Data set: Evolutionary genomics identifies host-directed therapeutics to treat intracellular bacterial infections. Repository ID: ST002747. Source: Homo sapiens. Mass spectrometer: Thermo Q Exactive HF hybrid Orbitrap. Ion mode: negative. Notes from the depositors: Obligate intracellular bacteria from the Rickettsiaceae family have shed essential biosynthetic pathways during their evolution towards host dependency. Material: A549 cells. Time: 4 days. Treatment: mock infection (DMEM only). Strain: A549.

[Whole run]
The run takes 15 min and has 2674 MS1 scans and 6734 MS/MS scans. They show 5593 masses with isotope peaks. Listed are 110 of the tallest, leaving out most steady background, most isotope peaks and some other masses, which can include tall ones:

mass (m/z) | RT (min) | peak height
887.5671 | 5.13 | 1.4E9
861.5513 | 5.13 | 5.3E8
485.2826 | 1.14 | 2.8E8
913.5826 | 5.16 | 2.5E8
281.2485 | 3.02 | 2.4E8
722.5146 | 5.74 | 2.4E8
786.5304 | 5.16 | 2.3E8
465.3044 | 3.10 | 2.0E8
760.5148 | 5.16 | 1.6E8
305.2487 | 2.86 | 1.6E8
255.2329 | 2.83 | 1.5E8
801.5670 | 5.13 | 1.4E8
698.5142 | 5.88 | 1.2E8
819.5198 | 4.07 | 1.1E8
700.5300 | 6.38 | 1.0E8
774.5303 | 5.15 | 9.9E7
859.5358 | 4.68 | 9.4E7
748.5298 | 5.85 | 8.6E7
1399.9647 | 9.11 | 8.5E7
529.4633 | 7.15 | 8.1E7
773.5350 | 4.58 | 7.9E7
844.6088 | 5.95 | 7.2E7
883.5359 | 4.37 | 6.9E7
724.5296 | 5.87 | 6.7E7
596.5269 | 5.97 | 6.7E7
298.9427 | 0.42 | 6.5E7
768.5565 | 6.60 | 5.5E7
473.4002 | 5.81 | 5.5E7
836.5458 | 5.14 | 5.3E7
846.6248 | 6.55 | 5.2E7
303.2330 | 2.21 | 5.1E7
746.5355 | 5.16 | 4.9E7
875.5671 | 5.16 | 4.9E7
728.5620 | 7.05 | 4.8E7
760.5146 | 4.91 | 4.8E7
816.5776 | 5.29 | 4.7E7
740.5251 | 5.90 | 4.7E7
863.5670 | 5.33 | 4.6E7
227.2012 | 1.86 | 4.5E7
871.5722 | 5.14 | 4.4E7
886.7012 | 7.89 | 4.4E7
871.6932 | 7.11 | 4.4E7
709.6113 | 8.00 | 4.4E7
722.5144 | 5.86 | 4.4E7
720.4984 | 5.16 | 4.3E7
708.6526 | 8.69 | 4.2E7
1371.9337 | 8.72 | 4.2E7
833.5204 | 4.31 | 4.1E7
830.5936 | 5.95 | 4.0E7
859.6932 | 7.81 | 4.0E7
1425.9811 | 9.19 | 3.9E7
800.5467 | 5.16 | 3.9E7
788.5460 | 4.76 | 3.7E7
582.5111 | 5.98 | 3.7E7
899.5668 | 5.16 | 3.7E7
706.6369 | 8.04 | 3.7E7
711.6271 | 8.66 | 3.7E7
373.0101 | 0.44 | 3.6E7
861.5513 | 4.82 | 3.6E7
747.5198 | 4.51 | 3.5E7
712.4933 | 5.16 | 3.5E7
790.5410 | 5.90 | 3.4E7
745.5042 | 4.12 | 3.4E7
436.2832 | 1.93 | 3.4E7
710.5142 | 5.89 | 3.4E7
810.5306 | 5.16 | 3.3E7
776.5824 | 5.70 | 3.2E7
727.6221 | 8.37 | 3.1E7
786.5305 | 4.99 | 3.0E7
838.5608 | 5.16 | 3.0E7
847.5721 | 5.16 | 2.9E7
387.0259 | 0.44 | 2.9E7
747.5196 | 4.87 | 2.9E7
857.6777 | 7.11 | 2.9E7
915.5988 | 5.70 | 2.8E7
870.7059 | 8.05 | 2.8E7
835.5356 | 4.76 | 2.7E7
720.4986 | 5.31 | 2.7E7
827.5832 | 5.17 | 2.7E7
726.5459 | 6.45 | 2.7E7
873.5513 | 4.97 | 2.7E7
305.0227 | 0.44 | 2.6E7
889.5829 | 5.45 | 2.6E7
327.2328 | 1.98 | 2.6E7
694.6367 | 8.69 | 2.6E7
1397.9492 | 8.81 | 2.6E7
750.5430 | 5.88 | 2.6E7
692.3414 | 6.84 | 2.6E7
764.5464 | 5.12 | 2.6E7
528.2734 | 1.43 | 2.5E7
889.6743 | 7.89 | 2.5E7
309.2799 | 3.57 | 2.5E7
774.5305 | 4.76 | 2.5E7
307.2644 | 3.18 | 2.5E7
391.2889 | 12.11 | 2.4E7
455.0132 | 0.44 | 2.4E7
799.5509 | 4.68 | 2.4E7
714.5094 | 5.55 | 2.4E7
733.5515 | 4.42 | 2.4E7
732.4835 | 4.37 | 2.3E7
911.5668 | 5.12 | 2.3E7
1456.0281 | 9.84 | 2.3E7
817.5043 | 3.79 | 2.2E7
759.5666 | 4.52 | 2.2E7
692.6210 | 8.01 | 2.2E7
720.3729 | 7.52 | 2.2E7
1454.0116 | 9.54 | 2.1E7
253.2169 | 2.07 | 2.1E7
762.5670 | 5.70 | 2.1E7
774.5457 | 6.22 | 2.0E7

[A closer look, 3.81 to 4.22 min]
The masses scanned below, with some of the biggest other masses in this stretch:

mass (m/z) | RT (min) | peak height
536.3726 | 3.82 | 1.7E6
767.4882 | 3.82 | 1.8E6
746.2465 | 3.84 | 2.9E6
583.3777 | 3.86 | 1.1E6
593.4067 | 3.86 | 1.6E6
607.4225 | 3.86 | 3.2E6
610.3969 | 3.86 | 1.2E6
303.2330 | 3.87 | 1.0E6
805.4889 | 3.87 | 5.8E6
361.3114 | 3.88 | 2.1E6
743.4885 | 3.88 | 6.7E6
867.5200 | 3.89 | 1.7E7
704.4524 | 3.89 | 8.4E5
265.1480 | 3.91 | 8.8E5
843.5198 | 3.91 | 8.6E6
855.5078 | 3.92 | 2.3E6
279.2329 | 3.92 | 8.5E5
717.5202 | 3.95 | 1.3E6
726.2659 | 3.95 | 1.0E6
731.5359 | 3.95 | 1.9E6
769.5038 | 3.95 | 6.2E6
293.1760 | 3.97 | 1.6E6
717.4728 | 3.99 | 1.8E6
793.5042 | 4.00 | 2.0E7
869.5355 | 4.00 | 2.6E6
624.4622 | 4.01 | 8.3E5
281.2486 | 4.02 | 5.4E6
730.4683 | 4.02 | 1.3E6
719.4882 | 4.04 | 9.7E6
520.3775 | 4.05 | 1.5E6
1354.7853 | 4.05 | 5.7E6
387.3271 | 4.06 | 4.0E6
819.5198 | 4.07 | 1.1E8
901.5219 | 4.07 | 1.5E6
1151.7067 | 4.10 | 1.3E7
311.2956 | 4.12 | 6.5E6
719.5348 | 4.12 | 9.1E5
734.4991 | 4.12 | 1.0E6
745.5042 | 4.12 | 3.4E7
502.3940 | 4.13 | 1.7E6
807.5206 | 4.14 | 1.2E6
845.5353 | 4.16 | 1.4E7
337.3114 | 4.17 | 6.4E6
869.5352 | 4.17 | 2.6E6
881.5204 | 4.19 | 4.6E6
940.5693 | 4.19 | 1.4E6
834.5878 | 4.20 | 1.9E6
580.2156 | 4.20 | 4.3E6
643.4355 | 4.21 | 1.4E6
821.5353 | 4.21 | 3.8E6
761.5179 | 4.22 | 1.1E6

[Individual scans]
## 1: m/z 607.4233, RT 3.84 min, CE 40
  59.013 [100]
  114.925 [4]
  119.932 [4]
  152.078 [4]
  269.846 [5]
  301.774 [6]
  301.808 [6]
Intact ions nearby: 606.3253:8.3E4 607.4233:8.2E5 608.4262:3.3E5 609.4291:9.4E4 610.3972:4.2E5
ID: Tentative composition C35H59O8-. A better scan would help confirm this.

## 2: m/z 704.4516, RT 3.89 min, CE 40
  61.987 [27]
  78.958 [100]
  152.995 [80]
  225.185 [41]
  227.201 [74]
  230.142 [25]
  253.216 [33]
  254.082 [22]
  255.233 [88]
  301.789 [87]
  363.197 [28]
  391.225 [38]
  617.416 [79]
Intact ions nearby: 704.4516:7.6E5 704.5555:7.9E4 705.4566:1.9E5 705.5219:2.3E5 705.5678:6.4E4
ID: [M-H]- of PS 30:1, C36H68NO10P (rule-based lipid annotation).
Peaks: m/z 225.185 C14H25O2-; m/z 227.201 C14H27O2-; m/z 254.082 C15H12NO3-; m/z 255.233 C16H31O2-; m/z 363.197 C24H27O3-; m/z 391.225 C19H36O6P-

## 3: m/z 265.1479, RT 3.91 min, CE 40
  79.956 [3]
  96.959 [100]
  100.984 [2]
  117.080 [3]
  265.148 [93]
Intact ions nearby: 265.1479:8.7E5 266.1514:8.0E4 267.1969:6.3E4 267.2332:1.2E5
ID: Ion formula C12H25O4S-; adduct and structure open. A better scan would help confirm this.

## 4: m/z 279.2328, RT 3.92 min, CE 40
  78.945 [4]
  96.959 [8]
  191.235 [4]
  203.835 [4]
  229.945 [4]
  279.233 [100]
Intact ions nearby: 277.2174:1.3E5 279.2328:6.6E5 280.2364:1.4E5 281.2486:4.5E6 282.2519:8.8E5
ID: Ion formula C18H31O2-; adduct and structure open. A better scan would help confirm this.

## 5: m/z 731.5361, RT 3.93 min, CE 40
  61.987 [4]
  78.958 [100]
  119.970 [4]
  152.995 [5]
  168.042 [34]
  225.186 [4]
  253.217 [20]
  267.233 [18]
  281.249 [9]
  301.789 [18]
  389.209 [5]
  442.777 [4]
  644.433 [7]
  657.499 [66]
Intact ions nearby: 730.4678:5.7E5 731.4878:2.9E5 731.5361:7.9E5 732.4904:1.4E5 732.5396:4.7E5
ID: Ion formula C39H76N2O8P-; adduct and structure open. Confidence 0.99. Likely class: Sphingolipids.
Peaks: m/z 152.995 C3H6O5P-; m/z 168.042 C4H11NO4P-; m/z 253.217 C16H29O2-; m/z 267.233 C17H31O2-; m/z 281.249 C18H33O2-; m/z 389.209 C19H34O6P-; m/z 657.499 C36H70N2O6P- (loss of C3H6O2)

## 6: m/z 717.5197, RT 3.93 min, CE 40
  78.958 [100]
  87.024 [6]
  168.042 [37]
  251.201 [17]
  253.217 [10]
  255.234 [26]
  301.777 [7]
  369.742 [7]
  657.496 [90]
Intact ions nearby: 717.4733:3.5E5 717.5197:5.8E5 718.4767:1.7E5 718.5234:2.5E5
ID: Lipid: SM 32:2;O2 (C37H73N2O6P, [M+HCOO]-).
Peaks: m/z 168.042 C4H11NO4P-; m/z 251.201 C16H27O2-; m/z 253.217 C16H29O2-; m/z 657.496 C36H70N2O6P- (loss of C2H4O2)

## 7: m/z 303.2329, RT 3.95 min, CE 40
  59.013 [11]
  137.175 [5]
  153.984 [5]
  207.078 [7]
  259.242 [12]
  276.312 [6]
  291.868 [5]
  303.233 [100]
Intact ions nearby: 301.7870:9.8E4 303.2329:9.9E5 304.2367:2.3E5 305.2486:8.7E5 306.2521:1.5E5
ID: Ion formula C20H31O2-; adduct and structure open. A better scan would help confirm this.

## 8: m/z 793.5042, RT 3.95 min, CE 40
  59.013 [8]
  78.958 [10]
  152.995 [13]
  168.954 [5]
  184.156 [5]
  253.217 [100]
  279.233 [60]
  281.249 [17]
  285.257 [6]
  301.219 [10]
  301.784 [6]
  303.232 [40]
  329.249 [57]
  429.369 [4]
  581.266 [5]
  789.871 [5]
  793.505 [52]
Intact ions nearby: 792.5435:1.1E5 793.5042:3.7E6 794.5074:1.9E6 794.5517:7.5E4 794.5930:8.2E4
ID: Lipid: PG 38:6 (C44H75O10P, [M-H]-).
Peaks: m/z 78.958 O3P-; m/z 152.995 C3H6O5P-; m/z 168.954 C2H2O7P-; m/z 253.217 C16H29O2-; m/z 279.233 C18H31O2-; m/z 281.249 C18H33O2-; m/z 303.232 C20H31O2-; m/z 329.249 C22H33O2-; m/z 793.505 C44H74O10P- precursor

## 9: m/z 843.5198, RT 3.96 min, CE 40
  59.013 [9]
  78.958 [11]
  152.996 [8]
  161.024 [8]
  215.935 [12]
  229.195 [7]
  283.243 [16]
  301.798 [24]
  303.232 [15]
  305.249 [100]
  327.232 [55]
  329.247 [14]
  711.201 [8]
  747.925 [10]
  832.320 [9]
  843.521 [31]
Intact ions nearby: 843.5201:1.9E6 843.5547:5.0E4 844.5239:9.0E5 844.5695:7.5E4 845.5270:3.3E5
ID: The fragments point to phosphatidylglycerol (or its isomer BMP): PG 20:3_22:6, C48H77O10P, [M-H]-. Double-bond positions are not determined.
Peaks: m/z 152.996 C3H6O5P-; m/z 161.024 C9H5O3-; m/z 283.243 C21H31-; m/z 303.232 C20H31O2-; m/z 305.249 C20H33O2-; m/z 327.232 C22H31O2-; m/z 329.247 C22H33O2-; m/z 843.521 C48H76O10P- precursor

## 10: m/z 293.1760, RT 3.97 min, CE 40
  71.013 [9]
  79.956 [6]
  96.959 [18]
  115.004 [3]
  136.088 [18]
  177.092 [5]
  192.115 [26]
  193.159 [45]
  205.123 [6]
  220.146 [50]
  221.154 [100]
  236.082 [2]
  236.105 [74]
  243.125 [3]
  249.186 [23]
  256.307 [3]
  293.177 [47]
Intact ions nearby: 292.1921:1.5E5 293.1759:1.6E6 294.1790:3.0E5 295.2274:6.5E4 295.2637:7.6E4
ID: Precursor ion composition C17H25O4-; no structure assigned.
Peaks: m/z 71.013 C3H3O2-; m/z 177.092 C11H13O2- (loss of C6H12O2); m/z 192.115 C12H16O2-•; m/z 193.159 C13H21O- (loss of C4H4O3); m/z 205.123 C13H17O2- (loss of C4H8O2); m/z 220.146 C14H20O2-•; m/z 221.154 C14H21O2- (loss of C3H4O2); m/z 236.105 C13H16O4-•; m/z 249.186 C16H25O2- (loss of CO2); m/z 293.177 C17H25O4- precursor

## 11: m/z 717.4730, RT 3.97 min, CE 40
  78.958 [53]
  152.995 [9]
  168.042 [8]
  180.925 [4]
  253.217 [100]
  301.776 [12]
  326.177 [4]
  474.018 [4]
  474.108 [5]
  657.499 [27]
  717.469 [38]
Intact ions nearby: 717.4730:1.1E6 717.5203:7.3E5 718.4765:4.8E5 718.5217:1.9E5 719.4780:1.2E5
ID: The fragments point to phosphatidylglycerol (or its isomer BMP): PG 16:1_16:1, C38H71O10P, [M-H]-.
Peaks: m/z 152.995 C3H6O5P-; m/z 253.217 C16H29O2-; m/z 717.469 C38H70O10P- precursor

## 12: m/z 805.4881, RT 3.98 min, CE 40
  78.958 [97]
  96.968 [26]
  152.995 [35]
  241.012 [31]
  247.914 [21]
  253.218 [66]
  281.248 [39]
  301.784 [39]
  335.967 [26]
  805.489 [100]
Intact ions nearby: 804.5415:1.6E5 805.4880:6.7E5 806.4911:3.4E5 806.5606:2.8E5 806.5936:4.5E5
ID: Lipid: PI 16:1_16:1 (C41H75O13P, [M-H]-).
Peaks: m/z 78.958 O3P-; m/z 241.012 C6H10O8P-; m/z 281.248 C18H33O2-; m/z 805.489 C41H74O13P- precursor

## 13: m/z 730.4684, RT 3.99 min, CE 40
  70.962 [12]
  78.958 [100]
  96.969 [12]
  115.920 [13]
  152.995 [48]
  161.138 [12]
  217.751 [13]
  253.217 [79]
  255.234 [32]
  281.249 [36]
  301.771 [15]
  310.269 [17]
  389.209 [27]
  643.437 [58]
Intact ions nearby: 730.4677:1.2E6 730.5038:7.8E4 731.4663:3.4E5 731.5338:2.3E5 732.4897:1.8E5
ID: phosphatidylserine; PS 16:1_16:1; C38H70NO10P; [M-H]-.
Peaks: m/z 96.969 H2O4P-; m/z 152.995 C3H6O5P-; m/z 253.217 C16H29O2-; m/z 281.249 C18H33O2-; m/z 389.209 C19H34O6P-

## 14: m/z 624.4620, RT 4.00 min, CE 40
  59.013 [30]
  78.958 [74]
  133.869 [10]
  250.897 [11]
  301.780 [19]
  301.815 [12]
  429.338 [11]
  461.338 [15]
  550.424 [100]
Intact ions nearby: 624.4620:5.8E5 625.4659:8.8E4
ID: Tentative composition C32H67NO8P-.

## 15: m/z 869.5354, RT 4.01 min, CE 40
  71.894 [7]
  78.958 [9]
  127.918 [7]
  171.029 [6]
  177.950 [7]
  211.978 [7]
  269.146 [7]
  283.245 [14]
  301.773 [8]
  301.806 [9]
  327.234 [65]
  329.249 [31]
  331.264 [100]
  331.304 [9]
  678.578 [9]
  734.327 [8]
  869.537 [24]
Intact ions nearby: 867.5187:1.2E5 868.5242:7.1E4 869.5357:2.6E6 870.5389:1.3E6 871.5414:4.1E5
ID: Tentative composition C50H78O10P-.
Peaks: m/z 171.029 C7H7O5-; m/z 329.249 C22H33O2-; m/z 331.264 C22H35O2-; m/z 869.537 C50H78O10P- precursor

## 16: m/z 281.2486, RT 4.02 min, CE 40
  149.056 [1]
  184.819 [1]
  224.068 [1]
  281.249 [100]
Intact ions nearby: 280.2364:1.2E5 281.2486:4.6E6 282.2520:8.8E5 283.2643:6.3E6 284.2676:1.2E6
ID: Tentative composition C18H33O2-. A better scan would help confirm this.

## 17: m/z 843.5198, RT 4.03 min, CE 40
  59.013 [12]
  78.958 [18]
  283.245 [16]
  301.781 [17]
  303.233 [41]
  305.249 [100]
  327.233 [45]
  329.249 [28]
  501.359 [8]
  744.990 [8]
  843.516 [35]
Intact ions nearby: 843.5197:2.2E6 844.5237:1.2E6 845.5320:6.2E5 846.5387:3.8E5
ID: Ion C48H76O10P-, likely [M-H]- of C48H77O10P; structure open. Confidence 0.97. Likely class: Glycerophospholipids.
Peaks: m/z 78.958 O3P-; m/z 303.233 C20H31O2-; m/z 305.249 C20H33O2-; m/z 327.233 C22H31O2-; m/z 501.359 C31H49O5-; m/z 843.516 C48H76O10P- precursor

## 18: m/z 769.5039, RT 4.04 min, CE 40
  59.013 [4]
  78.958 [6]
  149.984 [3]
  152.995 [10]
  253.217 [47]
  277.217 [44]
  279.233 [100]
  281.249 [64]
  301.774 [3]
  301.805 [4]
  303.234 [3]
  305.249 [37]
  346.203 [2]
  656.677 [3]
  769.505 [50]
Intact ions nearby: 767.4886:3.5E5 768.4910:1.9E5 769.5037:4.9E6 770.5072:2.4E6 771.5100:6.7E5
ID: [M-H]- of PG 36:4, C42H75O10P (rule-based lipid annotation). Only the total of carbons and double bonds is known.
Peaks: m/z 152.995 C3H6O5P-; m/z 253.217 C16H29O2-; m/z 277.217 C18H29O2-; m/z 279.233 C18H31O2-; m/z 281.249 C18H33O2-; m/z 305.249 C20H33O2-; m/z 769.505 C42H74O10P- precursor

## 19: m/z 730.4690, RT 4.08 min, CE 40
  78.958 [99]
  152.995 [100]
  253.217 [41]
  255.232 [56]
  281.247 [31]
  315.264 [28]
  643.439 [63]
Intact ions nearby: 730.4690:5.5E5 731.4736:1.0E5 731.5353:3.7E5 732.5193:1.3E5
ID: Lipid PS 32:2 (C38H70NO10P, [M-H]-); chains and positions are not fixed. Confidence 0.96.
Peaks: m/z 78.958 O3P-; m/z 152.995 C3H6O5P-; m/z 253.217 C16H29O2-; m/z 255.232 C16H31O2-; m/z 281.247 C18H33O2-

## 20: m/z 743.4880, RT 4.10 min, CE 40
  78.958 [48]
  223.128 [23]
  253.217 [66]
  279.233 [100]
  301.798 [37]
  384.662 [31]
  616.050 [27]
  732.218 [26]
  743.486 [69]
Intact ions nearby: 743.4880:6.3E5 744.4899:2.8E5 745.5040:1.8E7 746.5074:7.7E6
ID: Ion C40H72O10P-, likely [M-H]- of C40H73O10P; structure open. Confidence 0.91. Likely class: Glycerophospholipids.
Peaks: m/z 78.958 O3P-; m/z 253.217 C16H29O2-; m/z 279.233 C18H31O2-; m/z 743.486 C40H72O10P- precursor

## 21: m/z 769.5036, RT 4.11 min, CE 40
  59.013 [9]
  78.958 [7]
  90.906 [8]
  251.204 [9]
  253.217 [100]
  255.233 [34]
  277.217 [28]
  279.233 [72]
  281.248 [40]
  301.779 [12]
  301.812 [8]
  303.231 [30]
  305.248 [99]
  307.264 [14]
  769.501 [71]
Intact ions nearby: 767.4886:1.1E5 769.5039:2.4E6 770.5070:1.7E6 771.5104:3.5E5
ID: Ion C42H74O10P-, likely [M-H]- of C42H75O10P; structure open. Confidence 0.97. Likely class: Glycerophospholipids.
Peaks: m/z 253.217 C16H29O2-; m/z 255.233 C16H31O2-; m/z 277.217 C18H29O2-; m/z 279.233 C18H31O2-; m/z 281.248 C18H33O2-; m/z 305.248 C20H33O2-; m/z 307.264 C20H35O2-; m/z 769.501 C42H74O10P- precursor

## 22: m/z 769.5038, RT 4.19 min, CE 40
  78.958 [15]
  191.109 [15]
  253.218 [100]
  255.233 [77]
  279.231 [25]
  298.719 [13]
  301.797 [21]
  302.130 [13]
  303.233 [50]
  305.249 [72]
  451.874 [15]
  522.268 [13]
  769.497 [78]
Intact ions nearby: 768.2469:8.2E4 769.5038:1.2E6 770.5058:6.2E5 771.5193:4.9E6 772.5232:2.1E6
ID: Ion C42H74O10P-, likely [M-H]- of C42H75O10P; structure open. Confidence 0.96. Likely class: Glycerophospholipids.
Peaks: m/z 78.958 O3P-; m/z 253.218 C16H29O2-; m/z 255.233 C16H31O2-; m/z 303.233 C20H31O2-; m/z 305.249 C20H33O2-; m/z 769.497 C42H74O10P- precursor

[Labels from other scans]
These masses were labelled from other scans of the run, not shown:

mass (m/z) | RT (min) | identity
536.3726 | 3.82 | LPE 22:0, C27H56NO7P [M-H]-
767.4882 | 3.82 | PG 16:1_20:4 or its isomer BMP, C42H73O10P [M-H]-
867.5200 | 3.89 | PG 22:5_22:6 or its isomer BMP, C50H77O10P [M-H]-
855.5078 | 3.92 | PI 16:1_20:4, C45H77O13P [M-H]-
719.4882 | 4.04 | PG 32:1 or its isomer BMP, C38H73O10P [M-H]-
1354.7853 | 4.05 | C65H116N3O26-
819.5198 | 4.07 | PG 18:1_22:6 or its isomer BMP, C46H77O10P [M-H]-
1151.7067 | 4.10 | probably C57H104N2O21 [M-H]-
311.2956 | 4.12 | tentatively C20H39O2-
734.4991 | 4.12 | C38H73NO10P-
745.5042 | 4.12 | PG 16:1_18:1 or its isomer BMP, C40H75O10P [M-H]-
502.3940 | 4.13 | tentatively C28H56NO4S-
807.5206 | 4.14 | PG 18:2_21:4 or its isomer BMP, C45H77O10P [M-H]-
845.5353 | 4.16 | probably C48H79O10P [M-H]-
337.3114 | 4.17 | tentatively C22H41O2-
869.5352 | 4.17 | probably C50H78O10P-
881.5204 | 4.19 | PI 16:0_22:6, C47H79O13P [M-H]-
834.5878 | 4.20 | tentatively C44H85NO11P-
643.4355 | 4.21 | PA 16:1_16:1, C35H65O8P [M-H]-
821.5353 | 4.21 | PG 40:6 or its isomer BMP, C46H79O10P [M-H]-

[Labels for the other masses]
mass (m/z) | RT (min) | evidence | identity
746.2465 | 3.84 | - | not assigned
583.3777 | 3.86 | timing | probably [M+Cl]- of the molecule that gives 607.4225 (tentatively C33H56O6)
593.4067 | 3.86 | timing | probably [M+HCOO]- of the molecule that gives 607.4225 (tentatively C33H56O6)
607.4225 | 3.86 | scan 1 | tentatively C35H59O8-, which with 593.4067, 583.3777 and 610.3969 fits [M+CH3COO]- of C33H56O6
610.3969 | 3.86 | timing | probably [M+NO3]- of the molecule that gives 607.4225 (tentatively C33H56O6)
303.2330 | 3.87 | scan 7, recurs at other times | probably C20H31O2- (perhaps background, or a peak's tail)
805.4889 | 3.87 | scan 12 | PI 16:1_16:1, C41H75O13P [M-H]-
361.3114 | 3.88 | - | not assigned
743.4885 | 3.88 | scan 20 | probably C40H73O10P [M-H]-
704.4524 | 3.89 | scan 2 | PS 30:1, C36H68NO10P [M-H]-
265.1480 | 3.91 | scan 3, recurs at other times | probably C12H25O4S- (perhaps background, or a peak's tail)
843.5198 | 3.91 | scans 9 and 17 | PG 20:3_22:6 or its isomer BMP, C48H77O10P [M-H]-
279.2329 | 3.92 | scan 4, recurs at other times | probably C18H31O2- (perhaps background, or a peak's tail)
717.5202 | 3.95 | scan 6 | SM 32:2;O2, C37H73N2O6P [M+HCOO]-
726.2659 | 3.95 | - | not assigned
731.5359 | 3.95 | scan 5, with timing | probably [M+CH3COO]- of the molecule that gives 717.5202 (SM 32:2;O2)
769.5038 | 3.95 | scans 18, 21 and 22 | PG 36:4 or its isomer BMP, C42H75O10P [M-H]-
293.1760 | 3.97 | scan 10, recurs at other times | C17H25O4- (perhaps background, or a peak's tail)
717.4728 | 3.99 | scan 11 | PG 16:1_16:1 or its isomer BMP, C38H71O10P [M-H]-
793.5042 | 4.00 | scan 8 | PG 38:6 or its isomer BMP, C44H75O10P [M-H]-
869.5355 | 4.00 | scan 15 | tentatively C50H78O10P-
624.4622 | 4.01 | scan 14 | tentatively C32H67NO8P-
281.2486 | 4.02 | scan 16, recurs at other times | tentatively C18H33O2- (perhaps background, or a peak's tail)
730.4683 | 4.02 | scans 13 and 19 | PS 16:1_16:1, C38H70NO10P [M-H]-
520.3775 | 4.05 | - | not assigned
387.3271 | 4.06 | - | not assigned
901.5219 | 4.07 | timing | probably [M-H+CH3COONa]- of the molecule that gives 819.5198 (PG 18:1_22:6 or its isomer BMP)
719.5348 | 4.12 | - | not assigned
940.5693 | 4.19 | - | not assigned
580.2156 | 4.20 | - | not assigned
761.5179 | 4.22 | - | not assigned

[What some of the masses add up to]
- At 3.86 min, 4 masses probably come from one molecule, C33H56O6: 607.4225 [M+CH3COO]-, 593.4067 [M+HCOO]-, 583.3777 [M+Cl]- and 610.3969 [M+NO3]-.
- At 3.95 min, 2 masses probably come from one molecule, SM 32:2;O2 (C37H73N2O6P): 717.5202 [M+HCOO]- and 731.5359 [M+CH3COO]-.
- At 4.07 min, 2 masses probably come from one molecule, PG 18:1_22:6 or its isomer BMP (C46H77O10P): 819.5198 [M-H]- and 901.5219 [M-H+CH3COONa]-.